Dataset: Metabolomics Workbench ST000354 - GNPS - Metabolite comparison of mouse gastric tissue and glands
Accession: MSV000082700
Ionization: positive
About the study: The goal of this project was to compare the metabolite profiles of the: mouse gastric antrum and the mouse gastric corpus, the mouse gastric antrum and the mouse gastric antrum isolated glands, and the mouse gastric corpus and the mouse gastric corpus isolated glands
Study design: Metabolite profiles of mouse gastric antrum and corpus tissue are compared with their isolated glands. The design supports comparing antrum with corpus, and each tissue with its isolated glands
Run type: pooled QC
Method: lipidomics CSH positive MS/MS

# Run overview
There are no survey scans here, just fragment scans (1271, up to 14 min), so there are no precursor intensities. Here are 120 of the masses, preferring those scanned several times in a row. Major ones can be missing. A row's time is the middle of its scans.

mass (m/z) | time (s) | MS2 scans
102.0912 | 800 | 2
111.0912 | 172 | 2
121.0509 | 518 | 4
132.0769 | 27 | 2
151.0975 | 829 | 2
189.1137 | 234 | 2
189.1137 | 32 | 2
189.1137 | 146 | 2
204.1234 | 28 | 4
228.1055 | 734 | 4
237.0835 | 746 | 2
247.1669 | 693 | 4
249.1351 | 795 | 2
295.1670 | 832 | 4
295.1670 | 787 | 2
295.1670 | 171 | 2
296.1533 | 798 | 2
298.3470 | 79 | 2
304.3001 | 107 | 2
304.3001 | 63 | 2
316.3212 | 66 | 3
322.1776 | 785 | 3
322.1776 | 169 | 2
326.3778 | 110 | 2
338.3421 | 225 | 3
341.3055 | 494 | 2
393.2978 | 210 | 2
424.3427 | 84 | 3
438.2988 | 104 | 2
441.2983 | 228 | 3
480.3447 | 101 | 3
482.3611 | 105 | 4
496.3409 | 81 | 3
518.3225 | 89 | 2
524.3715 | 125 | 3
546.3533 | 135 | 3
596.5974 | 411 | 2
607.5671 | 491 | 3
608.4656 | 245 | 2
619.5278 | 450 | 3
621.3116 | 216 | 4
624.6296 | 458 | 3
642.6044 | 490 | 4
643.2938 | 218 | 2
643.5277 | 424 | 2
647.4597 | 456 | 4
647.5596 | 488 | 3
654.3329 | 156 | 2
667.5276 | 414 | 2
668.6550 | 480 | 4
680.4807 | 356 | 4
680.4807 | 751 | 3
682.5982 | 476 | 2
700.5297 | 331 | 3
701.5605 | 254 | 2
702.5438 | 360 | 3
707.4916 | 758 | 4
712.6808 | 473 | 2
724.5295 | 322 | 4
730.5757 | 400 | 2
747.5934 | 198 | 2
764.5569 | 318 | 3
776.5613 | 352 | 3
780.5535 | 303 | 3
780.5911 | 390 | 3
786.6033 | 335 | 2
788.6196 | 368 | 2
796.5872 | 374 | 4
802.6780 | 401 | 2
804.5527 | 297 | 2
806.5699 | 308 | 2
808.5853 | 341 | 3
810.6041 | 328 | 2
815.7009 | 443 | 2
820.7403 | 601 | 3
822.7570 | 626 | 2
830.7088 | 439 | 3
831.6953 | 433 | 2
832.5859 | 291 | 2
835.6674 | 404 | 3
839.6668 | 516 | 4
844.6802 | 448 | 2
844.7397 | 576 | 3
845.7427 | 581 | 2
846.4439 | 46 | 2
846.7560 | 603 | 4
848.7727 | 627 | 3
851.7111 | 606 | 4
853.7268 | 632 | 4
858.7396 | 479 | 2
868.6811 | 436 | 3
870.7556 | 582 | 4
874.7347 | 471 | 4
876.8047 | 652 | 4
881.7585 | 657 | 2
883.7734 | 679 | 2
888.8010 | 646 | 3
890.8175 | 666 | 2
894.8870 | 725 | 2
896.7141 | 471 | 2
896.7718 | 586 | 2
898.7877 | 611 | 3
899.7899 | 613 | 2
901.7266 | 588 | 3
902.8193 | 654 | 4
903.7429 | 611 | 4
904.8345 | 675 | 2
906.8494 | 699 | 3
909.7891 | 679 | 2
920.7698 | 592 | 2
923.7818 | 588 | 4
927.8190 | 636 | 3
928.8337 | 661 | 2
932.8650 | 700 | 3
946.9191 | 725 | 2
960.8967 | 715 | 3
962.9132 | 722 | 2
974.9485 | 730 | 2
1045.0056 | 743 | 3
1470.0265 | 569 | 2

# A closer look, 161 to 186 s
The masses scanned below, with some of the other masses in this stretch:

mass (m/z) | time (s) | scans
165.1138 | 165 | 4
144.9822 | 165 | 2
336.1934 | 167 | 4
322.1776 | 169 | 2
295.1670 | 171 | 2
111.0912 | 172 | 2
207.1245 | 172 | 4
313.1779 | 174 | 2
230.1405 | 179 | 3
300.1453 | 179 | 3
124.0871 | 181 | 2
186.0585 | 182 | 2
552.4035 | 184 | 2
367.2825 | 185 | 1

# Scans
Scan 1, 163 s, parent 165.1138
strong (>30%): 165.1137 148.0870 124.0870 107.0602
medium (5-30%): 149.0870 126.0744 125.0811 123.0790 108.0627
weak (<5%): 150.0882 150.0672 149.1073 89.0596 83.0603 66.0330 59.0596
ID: Composition C8H13N4+; not identified further. (p = 1.00).
Fragment ions: m/z 165.1137 precursor; m/z 148.0870 C8H10N3+; m/z 125.0811 C5H9N4+; m/z 124.0870 C6H10N3+; m/z 107.0602 C6H7N2+

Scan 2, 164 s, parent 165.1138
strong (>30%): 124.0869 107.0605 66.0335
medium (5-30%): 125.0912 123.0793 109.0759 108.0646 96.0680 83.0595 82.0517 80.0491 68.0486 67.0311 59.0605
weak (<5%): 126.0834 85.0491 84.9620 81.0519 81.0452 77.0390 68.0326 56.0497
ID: Composition C8H13N4+; not identified further. (p = 1.00).
Fragment ions: m/z 124.0869 C6H10N3+; m/z 123.0793 C6H9N3+•; m/z 109.0759 C6H9N2+; m/z 107.0605 C6H7N2+; m/z 83.0595 C4H7N2+; m/z 81.0452 C4H5N2+; m/z 80.0491 C5H6N+; m/z 77.0390 C6H5+; m/z 68.0486 C4H6N+; m/z 66.0335 C4H4N+; m/z 59.0605 C2H7N2+; m/z 56.0497 C3H6N+

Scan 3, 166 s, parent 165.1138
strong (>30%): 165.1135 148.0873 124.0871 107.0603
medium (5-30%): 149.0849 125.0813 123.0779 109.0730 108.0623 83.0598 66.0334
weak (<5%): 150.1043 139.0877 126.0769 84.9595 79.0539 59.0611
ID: Composition C8H13N4+; not identified further. (p = 1.00).
Fragment ions: m/z 165.1135 precursor; m/z 148.0873 C8H10N3+; m/z 125.0813 C5H9N4+; m/z 124.0871 C6H10N3+; m/z 107.0603 C6H7N2+; m/z 83.0598 C4H7N2+; m/z 66.0334 C4H4N+; m/z 59.0611 C2H7N2+

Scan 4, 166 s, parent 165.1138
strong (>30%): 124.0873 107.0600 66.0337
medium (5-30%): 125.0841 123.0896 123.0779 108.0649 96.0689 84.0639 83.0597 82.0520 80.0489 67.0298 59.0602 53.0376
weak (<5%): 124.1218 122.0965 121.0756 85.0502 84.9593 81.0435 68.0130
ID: Composition C8H13N4+; not identified further. (p = 1.00).
Fragment ions: m/z 124.0873 C6H10N3+; m/z 123.0779 C6H9N3+•; m/z 107.0600 C6H7N2+; m/z 83.0597 C4H7N2+; m/z 80.0489 C5H6N+; m/z 67.0298 C3H3N2+; m/z 66.0337 C4H4N+; m/z 59.0602 C2H7N2+; m/z 53.0376 C4H5+

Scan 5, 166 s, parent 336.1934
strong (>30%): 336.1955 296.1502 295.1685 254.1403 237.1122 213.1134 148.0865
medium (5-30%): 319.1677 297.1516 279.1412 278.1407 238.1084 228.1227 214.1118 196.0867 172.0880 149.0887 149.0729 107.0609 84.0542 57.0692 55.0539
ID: Ion formula probably C18H22N7+. This ion alone may not settle the call.

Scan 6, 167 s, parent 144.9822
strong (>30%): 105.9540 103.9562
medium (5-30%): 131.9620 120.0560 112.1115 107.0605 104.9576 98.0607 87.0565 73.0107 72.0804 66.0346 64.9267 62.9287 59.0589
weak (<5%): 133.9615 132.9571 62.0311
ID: Reads as inorganic or metal-containing ion. This scan alone may not settle the call. (p = 0.78)

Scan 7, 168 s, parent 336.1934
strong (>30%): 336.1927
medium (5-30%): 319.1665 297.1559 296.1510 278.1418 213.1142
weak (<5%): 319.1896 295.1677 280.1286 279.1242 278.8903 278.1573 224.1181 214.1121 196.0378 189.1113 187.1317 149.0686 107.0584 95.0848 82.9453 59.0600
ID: Ion formula probably C18H22N7+. This ion alone may not settle the call.

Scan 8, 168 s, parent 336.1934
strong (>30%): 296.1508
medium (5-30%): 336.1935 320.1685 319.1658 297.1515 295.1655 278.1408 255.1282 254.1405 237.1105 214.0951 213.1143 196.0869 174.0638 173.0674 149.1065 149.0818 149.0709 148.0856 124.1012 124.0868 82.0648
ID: Ion formula probably C18H22N7+. This ion alone may not settle the call.

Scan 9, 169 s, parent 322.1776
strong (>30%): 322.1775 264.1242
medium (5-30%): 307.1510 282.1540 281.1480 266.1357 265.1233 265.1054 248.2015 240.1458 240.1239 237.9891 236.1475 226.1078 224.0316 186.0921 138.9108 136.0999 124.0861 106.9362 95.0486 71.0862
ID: By mass alone: 124.0861 C6H10N3+.

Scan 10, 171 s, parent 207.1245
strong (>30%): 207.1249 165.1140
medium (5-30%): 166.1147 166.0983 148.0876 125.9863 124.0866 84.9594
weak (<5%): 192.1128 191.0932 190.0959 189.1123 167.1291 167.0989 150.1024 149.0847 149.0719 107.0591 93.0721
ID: Likely formula C10H14N4O ([M+H]+, ion C10H15N4O+). (p = 0.85).
Fragment ions: m/z 207.1249 precursor; m/z 165.1140 C8H13N4+; m/z 124.0866 C6H10N3+

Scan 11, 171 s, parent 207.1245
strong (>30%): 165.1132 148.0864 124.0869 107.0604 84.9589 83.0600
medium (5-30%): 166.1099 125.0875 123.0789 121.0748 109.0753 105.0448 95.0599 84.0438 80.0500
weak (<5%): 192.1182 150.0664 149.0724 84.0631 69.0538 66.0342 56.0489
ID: Composition C10H15N4O+; not identified further. (p = 0.91).
Fragment ions: m/z 165.1132 C8H13N4+; m/z 150.0664 C7H8N3O+; m/z 148.0864 C8H10N3+; m/z 124.0869 C6H10N3+; m/z 121.0748 C7H9N2+; m/z 109.0753 C6H9N2+; m/z 107.0604 C6H7N2+; m/z 105.0448 C6H5N2+; m/z 95.0599 C5H7N2+; m/z 84.0438 C4H6NO+; m/z 83.0600 C4H7N2+; m/z 80.0500 C5H6N+; m/z 66.0342 C4H4N+; m/z 56.0489 C3H6N+

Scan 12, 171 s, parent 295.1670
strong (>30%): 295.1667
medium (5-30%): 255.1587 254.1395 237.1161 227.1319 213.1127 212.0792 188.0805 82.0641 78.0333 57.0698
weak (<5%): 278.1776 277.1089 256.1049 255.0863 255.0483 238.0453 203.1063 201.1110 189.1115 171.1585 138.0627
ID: Ion formula probably C16H19N6+.

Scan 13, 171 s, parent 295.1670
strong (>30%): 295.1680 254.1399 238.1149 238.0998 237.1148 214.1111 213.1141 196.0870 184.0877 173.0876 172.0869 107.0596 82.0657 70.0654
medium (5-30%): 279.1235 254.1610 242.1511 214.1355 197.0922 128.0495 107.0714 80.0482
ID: By mass alone: 107.0596 C6H7N2+, 70.0654 C4H8N+.

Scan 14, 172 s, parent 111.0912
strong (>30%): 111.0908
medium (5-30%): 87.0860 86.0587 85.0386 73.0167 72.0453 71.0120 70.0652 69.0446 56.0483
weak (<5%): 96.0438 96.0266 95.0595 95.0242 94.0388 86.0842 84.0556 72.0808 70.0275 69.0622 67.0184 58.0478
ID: Precursor loses C3H6 to 69.0446. By mass alone: 72.0808 C4H10N+, 70.0652 C4H8N+, 69.0446 C3H5N2+.

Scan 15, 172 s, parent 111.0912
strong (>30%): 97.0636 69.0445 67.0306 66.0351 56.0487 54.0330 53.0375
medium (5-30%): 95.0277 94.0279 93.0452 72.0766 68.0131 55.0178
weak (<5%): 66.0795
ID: Possibly a dimer of the ion at 56.0487. Precursor loses C3H6 to 69.0445. By mass alone: 69.0445 C3H5N2+, 56.0487 C3H6N+.

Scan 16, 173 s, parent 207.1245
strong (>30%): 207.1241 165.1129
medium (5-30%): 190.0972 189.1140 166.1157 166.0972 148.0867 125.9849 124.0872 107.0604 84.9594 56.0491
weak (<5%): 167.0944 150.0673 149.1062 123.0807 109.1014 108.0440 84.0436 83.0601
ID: Likely formula C10H14N4O ([M+H]+, ion C10H15N4O+). (p = 0.85).
Fragment ions: m/z 207.1241 precursor; m/z 190.0972 C10H12N3O+; m/z 189.1140 C10H13N4+; m/z 166.0972 C8H12N3O+; m/z 165.1129 C8H13N4+; m/z 148.0867 C8H10N3+; m/z 124.0872 C6H10N3+; m/z 107.0604 C6H7N2+; m/z 56.0491 C3H6N+

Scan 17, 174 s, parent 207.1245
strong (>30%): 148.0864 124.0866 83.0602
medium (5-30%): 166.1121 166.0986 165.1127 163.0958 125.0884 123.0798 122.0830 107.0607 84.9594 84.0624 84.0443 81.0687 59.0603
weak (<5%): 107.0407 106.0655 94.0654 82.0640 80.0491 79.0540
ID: Composition C10H15N4O+; not identified further. (p = 0.91).
Fragment ions: m/z 165.1127 C8H13N4+; m/z 148.0864 C8H10N3+; m/z 124.0866 C6H10N3+; m/z 123.0798 C8H11O+; m/z 107.0607 C6H7N2+; m/z 106.0655 C7H8N+; m/z 94.0654 C6H8N+; m/z 84.0443 C4H6NO+; m/z 83.0602 C4H7N2+; m/z 82.0640 C5H8N+; m/z 81.0687 C6H9+; m/z 80.0491 C5H6N+; m/z 79.0540 C6H7+; m/z 59.0603 C2H7N2+

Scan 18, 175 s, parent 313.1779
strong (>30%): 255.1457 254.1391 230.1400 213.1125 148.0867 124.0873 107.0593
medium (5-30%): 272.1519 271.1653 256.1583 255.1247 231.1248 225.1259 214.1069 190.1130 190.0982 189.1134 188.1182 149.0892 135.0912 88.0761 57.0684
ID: Ion formula probably C16H21N6O+. This ion alone may not settle the call. (p = 0.71).
Fragment ions: m/z 271.1653 C14H19N6+; m/z 254.1391 C14H16N5+; m/z 230.1400 C12H16N5+; m/z 225.1259 C14H15N3+•; m/z 213.1125 C12H13N4+; m/z 189.1134 C10H13N4+; m/z 188.1182 C11H14N3+; m/z 148.0867 C8H10N3+; m/z 135.0912 C8H11N2+; m/z 124.0873 C6H10N3+; m/z 107.0593 C6H7N2+; m/z 88.0761 C4H10NO+

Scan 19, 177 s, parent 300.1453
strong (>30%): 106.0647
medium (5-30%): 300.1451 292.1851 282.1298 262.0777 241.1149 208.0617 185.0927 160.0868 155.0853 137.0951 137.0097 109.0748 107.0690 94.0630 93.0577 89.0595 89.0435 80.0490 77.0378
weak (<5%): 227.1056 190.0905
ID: Candidate ion formulas, none certain: C14H22NO6+ 0.24. By mass alone: 160.0868 C9H10N3+, 155.0853 C12H11+, 106.0647 C7H8N+, 89.0595 C4H9O2+, 80.0490 C5H6N+, 77.0378 C6H5+.

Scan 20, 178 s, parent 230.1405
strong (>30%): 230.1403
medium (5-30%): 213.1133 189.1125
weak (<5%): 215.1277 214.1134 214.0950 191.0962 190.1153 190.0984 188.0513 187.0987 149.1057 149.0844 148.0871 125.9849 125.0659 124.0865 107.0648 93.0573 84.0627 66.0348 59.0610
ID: Ion formula probably C12H16N5+. This scan alone may not settle the call. (p = 0.78).
Fragment ions: m/z 230.1403 precursor; m/z 213.1133 C12H13N4+; m/z 189.1125 C10H13N4+; m/z 148.0871 C8H10N3+; m/z 124.0865 C6H10N3+; m/z 59.0610 C2H7N2+

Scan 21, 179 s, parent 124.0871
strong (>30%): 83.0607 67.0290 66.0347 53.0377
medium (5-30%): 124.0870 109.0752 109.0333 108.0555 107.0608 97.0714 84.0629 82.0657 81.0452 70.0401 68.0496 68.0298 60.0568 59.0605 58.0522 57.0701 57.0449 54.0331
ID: Composition C6H10N3+; not identified further. (p = 1.00). Likely class: Diazines.
Fragment ions: m/z 124.0870 precursor; m/z 108.0555 C5H6N3+; m/z 107.0608 C6H7N2+; m/z 83.0607 C4H7N2+; m/z 82.0657 C5H8N+; m/z 81.0452 C4H5N2+; m/z 68.0496 C4H6N+; m/z 67.0290 C3H3N2+; m/z 66.0347 C4H4N+; m/z 59.0605 C2H7N2+; m/z 57.0701 C4H9+; m/z 57.0449 C2H5N2+; m/z 54.0331 C3H4N+; m/z 53.0377 C4H5+

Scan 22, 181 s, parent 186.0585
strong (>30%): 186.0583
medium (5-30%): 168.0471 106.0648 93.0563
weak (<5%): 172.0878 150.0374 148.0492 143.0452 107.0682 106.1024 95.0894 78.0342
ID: Likely formula C8H11NO2S ([M+H]+, ion C8H12NO2S+). This scan alone may not settle the call. (p = 0.87).
Fragment ions: m/z 186.0583 precursor; m/z 168.0471 C8H10NOS+; m/z 150.0374 C8H8NS+; m/z 106.0648 C7H8N+; m/z 93.0563 C6H7N+•; m/z 78.0342 C5H4N+

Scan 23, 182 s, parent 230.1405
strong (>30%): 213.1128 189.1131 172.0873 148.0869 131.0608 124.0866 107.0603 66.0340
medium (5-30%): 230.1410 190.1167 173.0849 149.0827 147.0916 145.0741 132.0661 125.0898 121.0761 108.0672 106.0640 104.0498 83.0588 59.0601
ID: Ion formula probably C12H16N5+. (p = 0.80).
Fragment ions: m/z 230.1410 precursor; m/z 213.1128 C12H13N4+; m/z 189.1131 C10H13N4+; m/z 172.0873 C10H10N3+; m/z 149.0827 C7H9N4+; m/z 148.0869 C8H10N3+; m/z 147.0916 C9H11N2+; m/z 131.0608 C8H7N2+; m/z 124.0866 C6H10N3+; m/z 121.0761 C7H9N2+; m/z 108.0672 C6H8N2+•; m/z 107.0603 C6H7N2+; m/z 106.0640 C7H8N+; m/z 104.0498 C7H6N+; m/z 66.0340 C4H4N+; m/z 59.0601 C2H7N2+

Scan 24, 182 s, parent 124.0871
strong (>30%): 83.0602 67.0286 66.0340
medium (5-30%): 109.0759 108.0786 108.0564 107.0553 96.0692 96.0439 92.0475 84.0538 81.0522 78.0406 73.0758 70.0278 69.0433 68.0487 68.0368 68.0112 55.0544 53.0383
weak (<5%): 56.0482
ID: Composition C6H10N3+; not identified further. (p = 1.00). Likely class: Diazines.
Fragment ions: m/z 83.0602 C4H7N2+; m/z 68.0487 C4H6N+; m/z 67.0286 C3H3N2+; m/z 66.0340 C4H4N+; m/z 55.0544 C4H7+; m/z 53.0383 C4H5+

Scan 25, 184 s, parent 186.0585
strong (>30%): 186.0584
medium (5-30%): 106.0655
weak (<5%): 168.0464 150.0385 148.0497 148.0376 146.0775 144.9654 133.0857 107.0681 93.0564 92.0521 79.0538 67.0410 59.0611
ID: Likely formula C8H11NO2S ([M+H]+, ion C8H12NO2S+). (p = 0.91).
Fragment ions: m/z 186.0584 precursor; m/z 106.0655 C7H8N+; m/z 93.0564 C6H7N+•; m/z 79.0538 C6H7+

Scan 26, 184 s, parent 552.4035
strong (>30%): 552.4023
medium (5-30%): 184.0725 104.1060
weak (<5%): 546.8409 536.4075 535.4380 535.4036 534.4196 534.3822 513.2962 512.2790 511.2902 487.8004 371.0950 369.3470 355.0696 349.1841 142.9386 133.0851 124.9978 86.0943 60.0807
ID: lysophosphatidylcholine; LPC 20:0; C28H58NO7P; [M+H]+.
Fragment ions: m/z 552.4023 precursor; m/z 184.0725 C5H15NO4P+; m/z 104.1060 C5H14NO+; m/z 60.0807 C3H10N+

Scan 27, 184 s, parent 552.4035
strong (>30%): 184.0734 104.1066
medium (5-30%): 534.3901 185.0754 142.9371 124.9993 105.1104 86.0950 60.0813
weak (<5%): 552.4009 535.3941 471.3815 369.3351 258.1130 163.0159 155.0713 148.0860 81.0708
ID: lysophosphatidylcholine; LPC 20:0; C28H58NO7P; [M+H]+.
Fragment ions: m/z 552.4009 precursor; m/z 534.3901 C28H57NO6P+; m/z 369.3351 C23H45O3+; m/z 184.0734 C5H15NO4P+; m/z 124.9993 C2H6O4P+; m/z 104.1066 C5H14NO+; m/z 60.0813 C3H10N+

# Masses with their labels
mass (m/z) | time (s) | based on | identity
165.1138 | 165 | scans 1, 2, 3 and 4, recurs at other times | C8H13N4+ (perhaps background, or a peak's tail)
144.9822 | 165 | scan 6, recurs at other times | probably an inorganic or metal-containing ion (perhaps background, or a peak's tail)
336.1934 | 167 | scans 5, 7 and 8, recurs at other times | tentatively C18H22N7+ (perhaps background, or a peak's tail)
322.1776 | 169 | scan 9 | no label
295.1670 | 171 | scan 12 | tentatively C16H19N6+
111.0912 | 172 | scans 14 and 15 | no label
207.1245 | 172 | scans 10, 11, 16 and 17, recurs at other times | probably C10H14N4O [M+H]+ (perhaps background, or a peak's tail)
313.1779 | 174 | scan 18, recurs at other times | tentatively C16H21N6O+ (perhaps background, or a peak's tail)
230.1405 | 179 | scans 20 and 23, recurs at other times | tentatively C12H16N5+ (perhaps background, or a peak's tail)
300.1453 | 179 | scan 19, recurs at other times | no label (perhaps background, or a peak's tail)
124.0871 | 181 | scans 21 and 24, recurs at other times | C6H10N3+ (perhaps background, or a peak's tail)
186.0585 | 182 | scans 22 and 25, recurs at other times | probably C8H11NO2S [M+H]+ (perhaps background, or a peak's tail)
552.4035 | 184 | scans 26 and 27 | LPC 20:0, C28H58NO7P [M+H]+
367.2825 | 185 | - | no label